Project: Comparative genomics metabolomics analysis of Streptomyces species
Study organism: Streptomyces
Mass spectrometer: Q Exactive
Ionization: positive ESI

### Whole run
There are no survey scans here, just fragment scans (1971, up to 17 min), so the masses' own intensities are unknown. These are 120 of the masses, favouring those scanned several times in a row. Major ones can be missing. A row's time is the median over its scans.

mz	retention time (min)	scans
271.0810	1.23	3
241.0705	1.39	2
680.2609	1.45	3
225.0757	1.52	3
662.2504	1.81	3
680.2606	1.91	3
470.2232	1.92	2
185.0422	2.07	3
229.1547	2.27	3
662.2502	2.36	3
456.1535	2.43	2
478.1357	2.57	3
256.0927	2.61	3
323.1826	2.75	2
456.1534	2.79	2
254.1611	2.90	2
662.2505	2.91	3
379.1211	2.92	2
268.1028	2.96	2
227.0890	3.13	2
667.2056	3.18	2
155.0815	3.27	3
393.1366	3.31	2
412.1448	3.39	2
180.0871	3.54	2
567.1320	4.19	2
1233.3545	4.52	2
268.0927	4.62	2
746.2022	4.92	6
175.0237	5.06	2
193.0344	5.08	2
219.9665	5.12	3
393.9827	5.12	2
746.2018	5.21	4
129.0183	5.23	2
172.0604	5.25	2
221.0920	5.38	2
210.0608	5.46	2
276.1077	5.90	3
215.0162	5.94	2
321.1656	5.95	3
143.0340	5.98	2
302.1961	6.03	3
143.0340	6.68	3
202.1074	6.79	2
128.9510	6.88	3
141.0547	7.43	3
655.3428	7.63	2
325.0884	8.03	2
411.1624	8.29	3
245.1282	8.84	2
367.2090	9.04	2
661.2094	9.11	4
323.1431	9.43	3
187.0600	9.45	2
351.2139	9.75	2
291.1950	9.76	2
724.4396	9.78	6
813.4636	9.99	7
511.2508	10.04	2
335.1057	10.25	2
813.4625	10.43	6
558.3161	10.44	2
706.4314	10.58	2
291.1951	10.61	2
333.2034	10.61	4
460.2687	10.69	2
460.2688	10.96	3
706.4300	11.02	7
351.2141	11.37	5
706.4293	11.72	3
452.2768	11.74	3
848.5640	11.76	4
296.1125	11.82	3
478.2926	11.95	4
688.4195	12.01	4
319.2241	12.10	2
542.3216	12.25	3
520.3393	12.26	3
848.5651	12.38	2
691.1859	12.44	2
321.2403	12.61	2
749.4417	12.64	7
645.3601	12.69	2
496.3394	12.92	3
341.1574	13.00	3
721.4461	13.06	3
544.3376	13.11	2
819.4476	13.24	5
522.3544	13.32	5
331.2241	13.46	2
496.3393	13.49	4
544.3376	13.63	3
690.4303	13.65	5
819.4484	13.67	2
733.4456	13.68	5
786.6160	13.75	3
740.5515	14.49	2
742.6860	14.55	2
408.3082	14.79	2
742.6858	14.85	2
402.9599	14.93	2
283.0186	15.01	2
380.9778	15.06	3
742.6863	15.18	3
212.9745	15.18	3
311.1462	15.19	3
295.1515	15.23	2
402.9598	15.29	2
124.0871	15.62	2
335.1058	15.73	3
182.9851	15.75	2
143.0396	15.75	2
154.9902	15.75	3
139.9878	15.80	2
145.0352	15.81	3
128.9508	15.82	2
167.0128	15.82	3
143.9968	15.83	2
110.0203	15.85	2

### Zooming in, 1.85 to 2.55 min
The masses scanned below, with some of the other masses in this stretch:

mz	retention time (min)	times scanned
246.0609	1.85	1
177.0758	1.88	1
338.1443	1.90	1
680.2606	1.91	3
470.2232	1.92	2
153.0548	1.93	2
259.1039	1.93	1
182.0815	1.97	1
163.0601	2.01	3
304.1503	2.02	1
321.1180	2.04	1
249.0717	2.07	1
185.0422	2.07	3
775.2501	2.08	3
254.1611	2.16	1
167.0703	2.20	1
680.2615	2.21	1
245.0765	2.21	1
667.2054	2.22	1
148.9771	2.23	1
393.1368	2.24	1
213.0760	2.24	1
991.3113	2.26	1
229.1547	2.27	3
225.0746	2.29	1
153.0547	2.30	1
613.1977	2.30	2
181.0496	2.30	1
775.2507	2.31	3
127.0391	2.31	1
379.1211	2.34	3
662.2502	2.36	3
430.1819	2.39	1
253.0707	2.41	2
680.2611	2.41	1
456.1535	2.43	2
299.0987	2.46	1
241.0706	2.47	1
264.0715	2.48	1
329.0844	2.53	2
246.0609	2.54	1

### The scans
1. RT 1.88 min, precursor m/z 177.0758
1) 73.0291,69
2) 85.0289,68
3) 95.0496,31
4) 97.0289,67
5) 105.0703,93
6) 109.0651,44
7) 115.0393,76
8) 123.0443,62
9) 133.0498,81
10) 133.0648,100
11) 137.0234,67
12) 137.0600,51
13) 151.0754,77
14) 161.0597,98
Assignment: Ion C7H13O5+, likely [M+H]+ of C7H12O5; structure open.

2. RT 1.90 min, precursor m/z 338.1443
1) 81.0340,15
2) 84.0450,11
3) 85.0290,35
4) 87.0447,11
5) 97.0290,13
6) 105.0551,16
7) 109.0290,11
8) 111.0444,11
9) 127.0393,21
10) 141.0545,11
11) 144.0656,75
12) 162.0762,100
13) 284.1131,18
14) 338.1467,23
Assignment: The ion is C13H24NO9+. Estimated probability 0.98. Class: Organooxygen compounds.
Peak assignments:
- 338.1467 = C13H24NO9+ (precursor)
- 284.1131 = C13H18NO6+ (loss of 3 H2O)
- 162.0762 = C6H12NO4+
- 144.0656 = C6H10NO3+
- 141.0545 = C7H9O3+
- 127.0393 = C6H7O3+
- 111.0444 = C6H7O2+
- 109.0290 = C6H5O2+
- 105.0551 = C4H9O3+
- 97.0290 = C5H5O2+
- 87.0447 = C4H7O2+
- 85.0290 = C4H5O2+
- 84.0450 = C4H6NO+
- 81.0340 = C5H5O+

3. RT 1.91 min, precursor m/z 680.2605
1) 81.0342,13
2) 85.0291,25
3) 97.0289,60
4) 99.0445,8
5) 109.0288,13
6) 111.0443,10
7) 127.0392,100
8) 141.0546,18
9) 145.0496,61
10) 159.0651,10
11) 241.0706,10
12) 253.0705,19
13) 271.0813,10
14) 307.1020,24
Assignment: Ion C25H46NO20+, likely [M+NH4]+ of C25H42O20; structure open. Estimated probability 0.86.
Peak assignments:
- 271.0813 = C12H15O7+
- 253.0705 = C12H13O6+
- 241.0706 = C11H13O6+
- 159.0651 = C7H11O4+
- 145.0496 = C6H9O4+
- 141.0546 = C7H9O3+
- 127.0392 = C6H7O3+
- 111.0443 = C6H7O2+
- 109.0288 = C6H5O2+
- 99.0445 = C5H7O2+
- 97.0289 = C5H5O2+
- 85.0291 = C4H5O2+
- 81.0342 = C5H5O+

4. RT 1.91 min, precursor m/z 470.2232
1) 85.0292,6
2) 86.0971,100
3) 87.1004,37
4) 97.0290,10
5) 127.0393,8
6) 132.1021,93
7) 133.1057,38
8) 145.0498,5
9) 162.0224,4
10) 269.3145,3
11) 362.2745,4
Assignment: Fragments with one fitting formula: 132.1021 C6H14NO2+, 127.0393 C6H7O3+, 97.0290 C5H5O2+, 86.0971 C5H12N+. Commonly read as 86.0971 (leucine or isoleucine immonium), though other structures fit. No confident formula. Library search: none.

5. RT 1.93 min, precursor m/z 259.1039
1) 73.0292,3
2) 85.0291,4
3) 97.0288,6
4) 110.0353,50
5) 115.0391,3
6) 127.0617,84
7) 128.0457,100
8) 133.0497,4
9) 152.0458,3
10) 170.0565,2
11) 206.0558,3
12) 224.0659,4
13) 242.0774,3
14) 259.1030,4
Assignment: Level 2: Acadesine | C9H14N4O5 | [M+H]+ | NC(=O)c1ncn(C2OC(CO)C(O)C2O)c1N.
Peak assignments:
- 259.1030 = C9H15N4O5+ (precursor)
- 242.0774 = C9H12N3O5+ (loss of NH3)
- 206.0558 = C9H8N3O3+ (loss of 2 H2O + NH3)
- 170.0565 = C6H8N3O3+ (loss of C3H7NO2)
- 152.0458 = C6H6N3O2+
- 133.0497 = C5H9O4+ (piece *C1OC(CO)C(O)C1O)
- 128.0457 = C4H6N3O2+
- 127.0617 = C4H7N4O+ (piece *n1cnc(C(N)=O)c1N)
- 115.0391 = C5H7O3+
- 110.0353 = C4H4N3O+
- 97.0288 = C5H5O2+
- 85.0291 = C4H5O2+
- 73.0292 = C3H5O2+

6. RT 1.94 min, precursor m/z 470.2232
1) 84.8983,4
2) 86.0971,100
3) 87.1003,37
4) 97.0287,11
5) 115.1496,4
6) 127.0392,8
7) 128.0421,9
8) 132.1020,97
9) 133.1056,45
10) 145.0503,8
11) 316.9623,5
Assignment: Fragments with one fitting formula: 145.0503 C6H9O4+, 132.1020 C6H14NO2+, 127.0392 C6H7O3+, 97.0287 C5H5O2+, 86.0971 C5H12N+. Commonly read as 86.0971 (leucine or isoleucine immonium), though other structures fit. No confident formula. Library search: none.

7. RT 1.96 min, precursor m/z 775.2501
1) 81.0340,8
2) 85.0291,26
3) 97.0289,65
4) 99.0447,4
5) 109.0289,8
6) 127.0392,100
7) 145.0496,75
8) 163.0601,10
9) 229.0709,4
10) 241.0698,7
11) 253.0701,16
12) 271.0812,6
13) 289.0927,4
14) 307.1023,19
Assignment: Best ion formula, uncertain: C30H47O23+. Estimated probability 0.64.
Structure candidates, most likely first:
- OCC1OC(OC2C3COC2C(O)C(OC2C(O)C(CO)OC(OC4C5COC4C(O)C(O)O5)C2O)O3)C(O)C(OC2OC3COC(C3O)C2O)C1O as [M+H]+ 0.18
- OCC1OC(OC2C3COC2C(O)C(OC2C(O)C(CO)OC(OC4C5COC4C(O)C(OC4C(O)C(O)OC(CO)C4O)O5)C2O)O3)C(O)C(O)C1O as [M+H-H2O]+ 0.05
- something else 0.77
Peak assignments:
- 307.1023 = C12H19O9+
- 289.0927 = C12H17O8+
- 271.0812 = C12H15O7+
- 229.0709 = C10H13O6+
- 163.0601 = C6H11O5+
- 145.0496 = C6H9O4+
- 127.0392 = C6H7O3+
- 109.0289 = C6H5O2+
- 97.0289 = C5H5O2+
- 85.0291 = C4H5O2+
- 81.0340 = C5H5O+

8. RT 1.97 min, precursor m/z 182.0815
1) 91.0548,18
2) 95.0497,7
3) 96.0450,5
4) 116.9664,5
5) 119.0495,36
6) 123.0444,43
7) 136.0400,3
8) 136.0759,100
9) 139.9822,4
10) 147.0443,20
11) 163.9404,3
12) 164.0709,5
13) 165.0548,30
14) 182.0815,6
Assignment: Putatively Tyrosine (C9H11NO3, [M+H]+): NC(Cc1ccc(O)cc1)C(=O)O.
Peak assignments:
- 182.0815 = C9H12NO3+ (precursor)
- 165.0548 = C9H9O3+ (loss of NH3)
- 147.0443 = C9H7O2+ (loss of H2O + NH3)
- 136.0759 = C8H10NO+ (loss of CH2O2)
- 123.0444 = C7H7O2+ (loss of C2H5NO)
- 119.0495 = C8H7O+ (loss of CH5NO2)
- 95.0497 = C6H7O+ (loss of C3H5NO2)
- 91.0548 = C7H7+ (loss of C2H5NO3)

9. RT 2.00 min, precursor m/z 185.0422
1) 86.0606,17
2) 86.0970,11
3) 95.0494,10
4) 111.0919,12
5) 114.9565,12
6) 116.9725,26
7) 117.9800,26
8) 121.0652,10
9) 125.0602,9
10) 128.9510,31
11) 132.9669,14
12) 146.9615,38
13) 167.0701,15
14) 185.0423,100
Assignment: No confident formula. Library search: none.

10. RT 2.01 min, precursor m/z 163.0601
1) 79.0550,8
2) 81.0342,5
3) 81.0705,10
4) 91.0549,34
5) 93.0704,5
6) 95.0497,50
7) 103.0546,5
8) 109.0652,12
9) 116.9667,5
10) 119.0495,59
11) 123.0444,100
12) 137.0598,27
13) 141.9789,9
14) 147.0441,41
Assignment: Best ion formula, uncertain: C6H11O5+. A better scan would help confirm this. Some main peaks are unassigned, so the spectrum may be mixed.

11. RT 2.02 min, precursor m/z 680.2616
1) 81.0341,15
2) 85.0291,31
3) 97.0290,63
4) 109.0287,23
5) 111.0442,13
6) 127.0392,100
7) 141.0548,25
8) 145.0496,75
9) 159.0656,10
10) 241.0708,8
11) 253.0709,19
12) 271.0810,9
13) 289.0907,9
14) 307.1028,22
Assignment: Ion C25H46NO20+, likely [M+NH4]+ of C25H42O20; structure open. Estimated probability 0.86.
Peak assignments:
- 307.1028 = C12H19O9+
- 253.0709 = C12H13O6+
- 241.0708 = C11H13O6+
- 159.0656 = C7H11O4+
- 145.0496 = C6H9O4+
- 141.0548 = C7H9O3+
- 127.0392 = C6H7O3+
- 111.0442 = C6H7O2+
- 109.0287 = C6H5O2+
- 97.0290 = C5H5O2+
- 85.0291 = C4H5O2+
- 81.0341 = C5H5O+

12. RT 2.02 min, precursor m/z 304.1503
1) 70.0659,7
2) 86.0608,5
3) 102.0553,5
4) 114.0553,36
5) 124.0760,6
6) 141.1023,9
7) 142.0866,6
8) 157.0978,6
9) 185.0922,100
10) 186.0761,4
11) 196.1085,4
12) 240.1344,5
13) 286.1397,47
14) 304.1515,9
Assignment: [M+H]+ of C12H21N3O6, probably Nicotianamine, NC(CCNC(CCN1CCC1C(=O)O)C(=O)O)C(=O)O. Estimated probability 0.75. Class: Carboxylic acids and derivatives.
Structure candidates for C12H21N3O6 [M+H]+, most likely first:
- Nicotianamine, NC(CCNC(CCN1CCC1C(=O)O)C(=O)O)C(=O)O 0.75
- something else 0.25
Peak assignments:
- 304.1515 = C12H22N3O6+ (precursor)
- 286.1397 = C12H20N3O5+ (loss of H2O)
- 240.1344 = C11H18N3O3+ (loss of CH2O2 + H2O)
- 186.0761 = C8H12NO4+ (piece *C(CCN1CCC1C(=O)O)C(=O)O)
- 185.0922 = C8H13N2O3+
- 157.0978 = C7H13N2O2+
- 142.0866 = C7H12NO2+
- 141.1023 = C7H13N2O+
- 124.0760 = C7H10NO+
- 114.0553 = C5H8NO2+ (piece *CN1CCC1C(=O)O)
- 102.0553 = C4H8NO2+
- 86.0608 = C4H8NO+
- 70.0659 = C4H8N+

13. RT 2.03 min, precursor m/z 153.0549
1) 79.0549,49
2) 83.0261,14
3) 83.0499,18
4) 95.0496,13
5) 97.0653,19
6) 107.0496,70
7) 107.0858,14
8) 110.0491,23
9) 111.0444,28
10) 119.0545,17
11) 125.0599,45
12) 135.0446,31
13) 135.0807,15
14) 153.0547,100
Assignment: The ion is C8H9O3+. Estimated probability 1.00.
Peak assignments:
- 153.0547 = C8H9O3+ (precursor)
- 135.0446 = C8H7O2+ (loss of H2O)
- 125.0599 = C7H9O2+ (loss of CO)
- 111.0444 = C6H7O2+ (loss of C2H2O)
- 107.0496 = C7H7O+ (loss of CH2O2)
- 97.0653 = C6H9O+ (loss of C2O2)
- 95.0496 = C6H7O+ (loss of C2H2O2)
- 83.0499 = C5H7O+ (loss of C3H2O2)
- 79.0549 = C6H7+ (loss of C2H2O3)

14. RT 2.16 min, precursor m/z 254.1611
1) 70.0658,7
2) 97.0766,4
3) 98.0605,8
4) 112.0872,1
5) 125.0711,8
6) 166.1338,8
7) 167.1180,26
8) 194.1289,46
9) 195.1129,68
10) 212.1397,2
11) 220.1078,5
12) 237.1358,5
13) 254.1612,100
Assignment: Tentatively Verpacamide A, NC(N)=NCCCC1NC(=O)C2CCCN2C1=O or a related isomer (C11H19N5O2, [M+H]+). Estimated probability 0.59. Class: Carboxylic acids and derivatives.
Peak assignments:
- 254.1612 = C11H20N5O2+ (precursor)
- 237.1358 = C11H17N4O2+ (loss of NH3)
- 195.1129 = C10H15N2O2+ (loss of CH5N3)
- 194.1289 = C10H16N3O+ (loss of CH4N2O)
- 167.1180 = C9H15N2O+ (loss of C2H5N3O)
- 166.1338 = C9H16N3+ (loss of C2H4N2O2)
- 125.0711 = C6H9N2O+
- 98.0605 = C5H8NO+
- 97.0766 = C5H9N2+
- 70.0658 = C4H8N+

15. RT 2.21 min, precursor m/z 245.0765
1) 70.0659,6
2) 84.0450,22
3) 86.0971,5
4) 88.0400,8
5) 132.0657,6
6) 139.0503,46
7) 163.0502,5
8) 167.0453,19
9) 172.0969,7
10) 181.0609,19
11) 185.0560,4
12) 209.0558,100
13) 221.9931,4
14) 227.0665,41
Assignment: The ion is C9H13N2O6+. Estimated probability 0.99.
Peak assignments:
- 227.0665 = C9H11N2O5+ (loss of H2O)
- 209.0558 = C9H9N2O4+ (loss of 2 H2O)
- 181.0609 = C8H9N2O3+ (loss of CH2O2 + H2O)
- 167.0453 = C7H7N2O3+ (loss of C2H6O3)
- 163.0502 = C8H7N2O2+
- 139.0503 = C6H7N2O2+
- 132.0657 = C5H10NO3+
- 88.0400 = C3H6NO2+
- 84.0450 = C4H6NO+
- 70.0659 = C4H8N+

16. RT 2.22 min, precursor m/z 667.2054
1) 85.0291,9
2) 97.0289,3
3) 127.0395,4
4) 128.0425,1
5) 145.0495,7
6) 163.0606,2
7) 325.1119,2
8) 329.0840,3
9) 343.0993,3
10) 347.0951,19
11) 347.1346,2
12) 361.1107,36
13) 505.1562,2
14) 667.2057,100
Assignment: Ion C25H40NaO19+, likely [M+Na]+ of C25H40O19; structure open. This ion alone may not settle the call. Estimated probability 0.91.
Peak assignments:
- 667.2057 = C25H40NaO19+ (precursor)
- 505.1562 = C21H29O14+
- 361.1107 = C13H22NaO10+
- 347.1346 = C15H23O9+
- 347.0951 = C12H20NaO10+
- 325.1119 = C10H22NaO10+
- 163.0606 = C6H11O5+
- 145.0495 = C6H9O4+
- 127.0395 = C6H7O3+
- 97.0289 = C5H5O2+
- 85.0291 = C4H5O2+

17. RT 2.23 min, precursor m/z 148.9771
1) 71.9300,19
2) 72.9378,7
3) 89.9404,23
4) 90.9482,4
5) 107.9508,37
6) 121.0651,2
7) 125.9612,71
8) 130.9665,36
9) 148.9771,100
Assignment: Reads as inorganic or metal-containing ion. Estimated probability 0.80.

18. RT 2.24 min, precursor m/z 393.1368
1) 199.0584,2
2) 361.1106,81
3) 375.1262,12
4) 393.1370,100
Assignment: The ion is C14H26NaO11+. Estimated probability 0.97.
Peak assignments:
- 393.1370 = C14H26NaO11+ (precursor)
- 375.1262 = C14H24NaO10+ (loss of H2O)
- 361.1106 = C13H22NaO10+ (loss of CH4O)

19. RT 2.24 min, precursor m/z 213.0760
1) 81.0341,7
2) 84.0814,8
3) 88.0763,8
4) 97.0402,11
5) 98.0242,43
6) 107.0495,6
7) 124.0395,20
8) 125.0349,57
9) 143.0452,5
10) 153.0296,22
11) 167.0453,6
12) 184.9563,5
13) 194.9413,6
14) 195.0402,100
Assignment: Fragments with one fitting formula: 153.0296 C6H5N2O3+, 143.0452 C5H7N2O3+, 107.0495 C7H7O+, 97.0402 C4H5N2O+, 81.0341 C5H5O+. No confident formula. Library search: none.

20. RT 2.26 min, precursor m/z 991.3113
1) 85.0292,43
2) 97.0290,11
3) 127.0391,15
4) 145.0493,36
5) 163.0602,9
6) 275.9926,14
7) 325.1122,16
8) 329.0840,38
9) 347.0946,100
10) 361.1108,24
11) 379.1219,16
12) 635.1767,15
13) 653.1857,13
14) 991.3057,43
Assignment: Fragments with one fitting formula: 127.0391 C6H7O3+, 97.0290 C5H5O2+. No confident formula. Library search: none.

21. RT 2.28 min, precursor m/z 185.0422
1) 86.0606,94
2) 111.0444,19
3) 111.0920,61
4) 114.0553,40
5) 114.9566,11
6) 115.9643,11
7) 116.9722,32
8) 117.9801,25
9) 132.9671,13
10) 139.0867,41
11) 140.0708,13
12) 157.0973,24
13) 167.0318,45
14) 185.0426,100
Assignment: Best ion formula, uncertain: C6H10NaO5+. This ion alone may not settle the call. Some main peaks are unassigned, so the spectrum may be mixed.

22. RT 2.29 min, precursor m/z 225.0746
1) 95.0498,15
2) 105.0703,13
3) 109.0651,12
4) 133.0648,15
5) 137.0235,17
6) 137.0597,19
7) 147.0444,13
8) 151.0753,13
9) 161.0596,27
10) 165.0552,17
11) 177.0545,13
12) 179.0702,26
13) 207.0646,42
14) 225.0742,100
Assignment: Mass differences fit H2O to 207.0646, CH2O2 to 179.0702, C2H4O2 to 165.0552, CH2O2 + H2O to 161.0596. Fragments with one fitting formula: 133.0648 C9H9O+, 109.0651 C7H9O+, 105.0703 C8H9+, 95.0498 C6H7O+. No confident formula. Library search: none.

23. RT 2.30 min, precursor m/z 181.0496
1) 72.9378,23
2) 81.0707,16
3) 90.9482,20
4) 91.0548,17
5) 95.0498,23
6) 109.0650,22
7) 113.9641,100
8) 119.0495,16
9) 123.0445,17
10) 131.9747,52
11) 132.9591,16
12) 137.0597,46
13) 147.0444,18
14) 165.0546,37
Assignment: Ion C9H9O4+, likely [M+H]+ of C9H8O4; structure open. Some main peaks are unassigned, so the spectrum may be mixed.

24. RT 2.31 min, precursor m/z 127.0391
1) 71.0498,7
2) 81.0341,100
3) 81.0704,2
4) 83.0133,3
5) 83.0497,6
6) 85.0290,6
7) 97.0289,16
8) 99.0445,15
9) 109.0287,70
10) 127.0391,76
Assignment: The ion is C6H7O3+. Estimated probability 1.00.
Peak assignments:
- 127.0391 = C6H7O3+ (precursor)
- 109.0287 = C6H5O2+ (loss of H2O)
- 99.0445 = C5H7O2+ (loss of CO)
- 97.0289 = C5H5O2+ (loss of CH2O)
- 85.0290 = C4H5O2+ (loss of C2H2O)
- 83.0497 = C5H7O+ (loss of CO2)
- 81.0341 = C5H5O+ (loss of CH2O2)
- 71.0498 = C4H7O+ (loss of C2O2)

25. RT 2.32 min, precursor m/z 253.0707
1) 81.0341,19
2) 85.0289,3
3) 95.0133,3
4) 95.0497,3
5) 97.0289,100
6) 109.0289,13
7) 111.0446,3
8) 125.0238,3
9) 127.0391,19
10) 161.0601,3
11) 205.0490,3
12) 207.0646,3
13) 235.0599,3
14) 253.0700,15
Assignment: The ion is C12H13O6+. Estimated probability 0.96.
Peak assignments:
- 253.0700 = C12H13O6+ (precursor)
- 127.0391 = C6H7O3+
- 109.0289 = C6H5O2+
- 97.0289 = C5H5O2+
- 81.0341 = C5H5O+

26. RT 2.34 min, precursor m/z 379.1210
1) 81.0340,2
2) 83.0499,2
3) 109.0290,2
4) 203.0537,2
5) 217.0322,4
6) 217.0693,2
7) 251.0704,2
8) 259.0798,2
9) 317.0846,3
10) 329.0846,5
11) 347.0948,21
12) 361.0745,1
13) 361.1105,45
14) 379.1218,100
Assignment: Ion C13H24NaO11+, likely [M+Na]+ of C13H24O11; structure open. Estimated probability 0.81.
Peak assignments:
- 379.1218 = C13H24NaO11+ (precursor)
- 361.1105 = C13H22NaO10+ (loss of H2O)
- 347.0948 = C12H20NaO10+ (loss of CH4O)
- 317.0846 = C11H18NaO9+ (loss of C2H6O2)
- 259.0798 = C9H16NaO7+
- 217.0322 = C6H10NaO7+
- 203.0537 = C6H12NaO6+
- 81.0340 = C5H5O+

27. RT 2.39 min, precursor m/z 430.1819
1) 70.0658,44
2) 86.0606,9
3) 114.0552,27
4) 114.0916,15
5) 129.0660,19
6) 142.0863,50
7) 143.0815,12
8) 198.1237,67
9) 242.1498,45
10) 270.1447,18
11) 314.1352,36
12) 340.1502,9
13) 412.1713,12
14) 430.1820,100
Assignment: Fragments with one fitting formula: 143.0815 C6H11N2O2+, 142.0863 C7H12NO2+, 129.0660 C5H9N2O2+, 114.0916 C6H12NO+, 114.0552 C5H8NO2+, 86.0606 C4H8NO+. No confident formula. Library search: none.

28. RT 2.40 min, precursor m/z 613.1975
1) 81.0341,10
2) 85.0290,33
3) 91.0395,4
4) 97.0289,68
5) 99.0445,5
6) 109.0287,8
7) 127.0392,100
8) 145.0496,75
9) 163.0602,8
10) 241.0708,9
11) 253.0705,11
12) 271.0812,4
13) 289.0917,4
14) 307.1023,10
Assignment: Best ion formula, uncertain: C24H37O18+. Estimated probability 0.83.
Peak assignments:
- 307.1023 = C12H19O9+
- 289.0917 = C12H17O8+
- 271.0812 = C12H15O7+
- 253.0705 = C12H13O6+
- 241.0708 = C11H13O6+
- 163.0602 = C6H11O5+
- 145.0496 = C6H9O4+
- 127.0392 = C6H7O3+
- 109.0287 = C6H5O2+
- 99.0445 = C5H7O2+
- 97.0289 = C5H5O2+
- 91.0395 = C3H7O3+
- 85.0290 = C4H5O2+
- 81.0341 = C5H5O+

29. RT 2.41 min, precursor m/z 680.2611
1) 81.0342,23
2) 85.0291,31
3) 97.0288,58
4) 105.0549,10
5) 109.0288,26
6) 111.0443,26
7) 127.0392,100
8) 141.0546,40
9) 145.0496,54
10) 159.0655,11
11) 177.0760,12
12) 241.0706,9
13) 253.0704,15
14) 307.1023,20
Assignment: Ion C25H46NO20+, likely [M+NH4]+ of C25H42O20; structure open. Estimated probability 0.85.
Peak assignments:
- 307.1023 = C12H19O9+
- 253.0704 = C12H13O6+
- 241.0706 = C11H13O6+
- 177.0760 = C7H13O5+
- 159.0655 = C7H11O4+
- 145.0496 = C6H9O4+
- 141.0546 = C7H9O3+
- 127.0392 = C6H7O3+
- 111.0443 = C6H7O2+
- 109.0288 = C6H5O2+
- 105.0549 = C4H9O3+
- 97.0288 = C5H5O2+
- 85.0291 = C4H5O2+
- 81.0342 = C5H5O+

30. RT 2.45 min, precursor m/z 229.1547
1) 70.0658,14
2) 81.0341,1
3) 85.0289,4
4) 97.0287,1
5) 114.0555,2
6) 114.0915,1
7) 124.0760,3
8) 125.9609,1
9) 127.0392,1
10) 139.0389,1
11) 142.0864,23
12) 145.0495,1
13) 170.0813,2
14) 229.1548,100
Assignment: [M]+ of C11H21N2O3; best candidate, uncertain: Tmap, CC(C(=O)N1CCCC1C(=O)[O-])[N+](C)(C)C. Estimated probability 0.68.
Structure candidates for C11H20N2O3 [M]+, most likely first:
- Tmap, CC(C(=O)N1CCCC1C(=O)[O-])[N+](C)(C)C 0.68
- something else 0.32
Peak assignments:
- 229.1548 = C11H21N2O3+ (precursor)
- 170.0813 = C8H12NO3+ (loss of C3H9N)
- 142.0864 = C7H12NO2+ (loss of C4H9NO)
- 127.0392 = C6H7O3+
- 124.0760 = C7H10NO+
- 114.0555 = C5H8NO2+
- 85.0289 = C4H5O2+
- 81.0341 = C5H5O+
- 70.0658 = C4H8N+

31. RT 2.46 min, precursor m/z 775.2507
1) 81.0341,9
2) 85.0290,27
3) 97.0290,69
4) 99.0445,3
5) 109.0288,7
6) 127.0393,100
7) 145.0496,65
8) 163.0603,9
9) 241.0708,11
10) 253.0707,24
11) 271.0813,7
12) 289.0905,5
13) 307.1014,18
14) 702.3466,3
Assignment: Best ion formula, uncertain: C30H47O23+. Estimated probability 0.64.
Structure candidates, most likely first:
- OCC1OC(OC2C3COC2C(O)C(OC2C(O)C(CO)OC(OC4C5COC4C(O)C(O)O5)C2O)O3)C(O)C(OC2OC3COC(C3O)C2O)C1O as [M+H]+ 0.18
- OCC1OC(OC2C3COC2C(O)C(OC2C(O)C(CO)OC(OC4C5COC4C(O)C(OC4C(O)C(O)OC(CO)C4O)O5)C2O)O3)C(O)C(O)C1O as [M+H-H2O]+ 0.05
- something else 0.77
Peak assignments:
- 271.0813 = C12H15O7+
- 253.0707 = C12H13O6+
- 241.0708 = C11H13O6+
- 163.0603 = C6H11O5+
- 145.0496 = C6H9O4+
- 127.0393 = C6H7O3+
- 109.0288 = C6H5O2+
- 97.0290 = C5H5O2+
- 85.0290 = C4H5O2+
- 81.0341 = C5H5O+

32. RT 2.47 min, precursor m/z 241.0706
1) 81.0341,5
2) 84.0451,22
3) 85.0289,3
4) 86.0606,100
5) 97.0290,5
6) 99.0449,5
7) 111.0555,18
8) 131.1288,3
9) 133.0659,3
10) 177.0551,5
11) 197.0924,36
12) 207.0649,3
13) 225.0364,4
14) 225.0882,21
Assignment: Best ion formula, uncertain: C11H13O6+. This ion alone may not settle the call. Some main peaks are unassigned, so the spectrum may be mixed.

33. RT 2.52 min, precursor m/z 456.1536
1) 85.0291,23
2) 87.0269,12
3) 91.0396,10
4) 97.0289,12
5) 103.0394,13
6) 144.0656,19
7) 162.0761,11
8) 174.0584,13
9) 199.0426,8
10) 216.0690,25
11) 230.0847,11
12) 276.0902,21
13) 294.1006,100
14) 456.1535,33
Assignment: Best ion formula, uncertain: C17H30NO11S+. Estimated probability 0.70.
Peak assignments:
- 456.1535 = C17H30NO11S+ (precursor)
- 294.1006 = C11H20NO6S+
- 276.0902 = C11H18NO5S+
- 230.0847 = C10H16NO3S+
- 216.0690 = C9H14NO3S+
- 199.0426 = C9H11O3S+
- 174.0584 = C7H12NO2S+
- 162.0761 = C6H12NO4+
- 144.0656 = C6H10NO3+
- 103.0394 = C4H7O3+
- 97.0289 = C5H5O2+
- 91.0396 = C3H7O3+
- 87.0269 = C4H7S+
- 85.0291 = C4H5O2+

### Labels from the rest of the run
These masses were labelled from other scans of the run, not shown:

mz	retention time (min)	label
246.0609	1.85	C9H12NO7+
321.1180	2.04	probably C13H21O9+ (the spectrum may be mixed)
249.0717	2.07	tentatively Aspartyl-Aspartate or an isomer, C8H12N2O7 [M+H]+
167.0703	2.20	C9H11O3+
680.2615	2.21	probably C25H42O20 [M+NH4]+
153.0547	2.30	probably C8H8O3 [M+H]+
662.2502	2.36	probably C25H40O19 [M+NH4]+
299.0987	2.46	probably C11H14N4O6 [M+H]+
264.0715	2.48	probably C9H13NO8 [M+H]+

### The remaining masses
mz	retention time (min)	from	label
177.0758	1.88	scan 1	probably C7H12O5 [M+H]+
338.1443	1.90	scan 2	C13H24NO9+
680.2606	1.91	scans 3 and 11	probably C25H42O20 [M+NH4]+
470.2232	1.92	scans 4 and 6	unknown
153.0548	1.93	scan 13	C8H9O3+
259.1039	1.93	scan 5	putatively Acadesine, C9H14N4O5 [M+H]+
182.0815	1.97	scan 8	putatively Tyrosine, C9H11NO3 [M+H]+
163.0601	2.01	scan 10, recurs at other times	tentatively C6H11O5+ (the spectrum may be mixed) (perhaps background, or a peak's tail)
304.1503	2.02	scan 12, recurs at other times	likely Nicotianamine, C12H21N3O6 [M+H]+ (perhaps background, or a peak's tail)
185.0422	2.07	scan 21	tentatively C6H10NaO5+ (the spectrum may be mixed)
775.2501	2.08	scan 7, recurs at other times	tentatively C30H47O23+ (perhaps background, or a peak's tail)
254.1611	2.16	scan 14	tentatively Verpacamide A or an isomer, C11H19N5O2 [M+H]+
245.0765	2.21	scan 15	C9H13N2O6+
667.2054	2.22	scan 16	probably C25H40O19 [M+Na]+
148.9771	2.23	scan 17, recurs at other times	probably an inorganic or metal-containing ion (perhaps background, or a peak's tail)
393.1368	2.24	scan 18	C14H26NaO11+
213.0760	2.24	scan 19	unknown
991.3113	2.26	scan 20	unknown
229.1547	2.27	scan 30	tentatively Tmap, C11H21N2O3 [M]+
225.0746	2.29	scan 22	unknown
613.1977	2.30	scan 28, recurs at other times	tentatively C24H37O18+ (perhaps background, or a peak's tail)
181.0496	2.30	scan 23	probably C9H8O4 [M+H]+ (the spectrum may be mixed)
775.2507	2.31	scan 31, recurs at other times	tentatively C30H47O23+ (perhaps background, or a peak's tail)
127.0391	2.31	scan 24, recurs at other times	C6H7O3+ (perhaps background, or a peak's tail)
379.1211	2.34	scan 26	probably C13H24O11 [M+Na]+
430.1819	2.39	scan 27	unknown
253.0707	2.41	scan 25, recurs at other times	C12H13O6+ (perhaps background, or a peak's tail)
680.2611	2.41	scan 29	probably C25H42O20 [M+NH4]+
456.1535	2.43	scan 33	tentatively C17H30NO11S+
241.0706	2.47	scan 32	tentatively C11H13O6+ (the spectrum may be mixed)
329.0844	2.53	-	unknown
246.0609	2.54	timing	probably [M+H-H2O]+ of the molecule that gives 264.0715 (C9H13NO8)

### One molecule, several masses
- At 2.48 min, 2 masses probably come from one molecule, C9H13NO8: 264.0715 [M+H]+ and 246.0609 [M+H-H2O]+.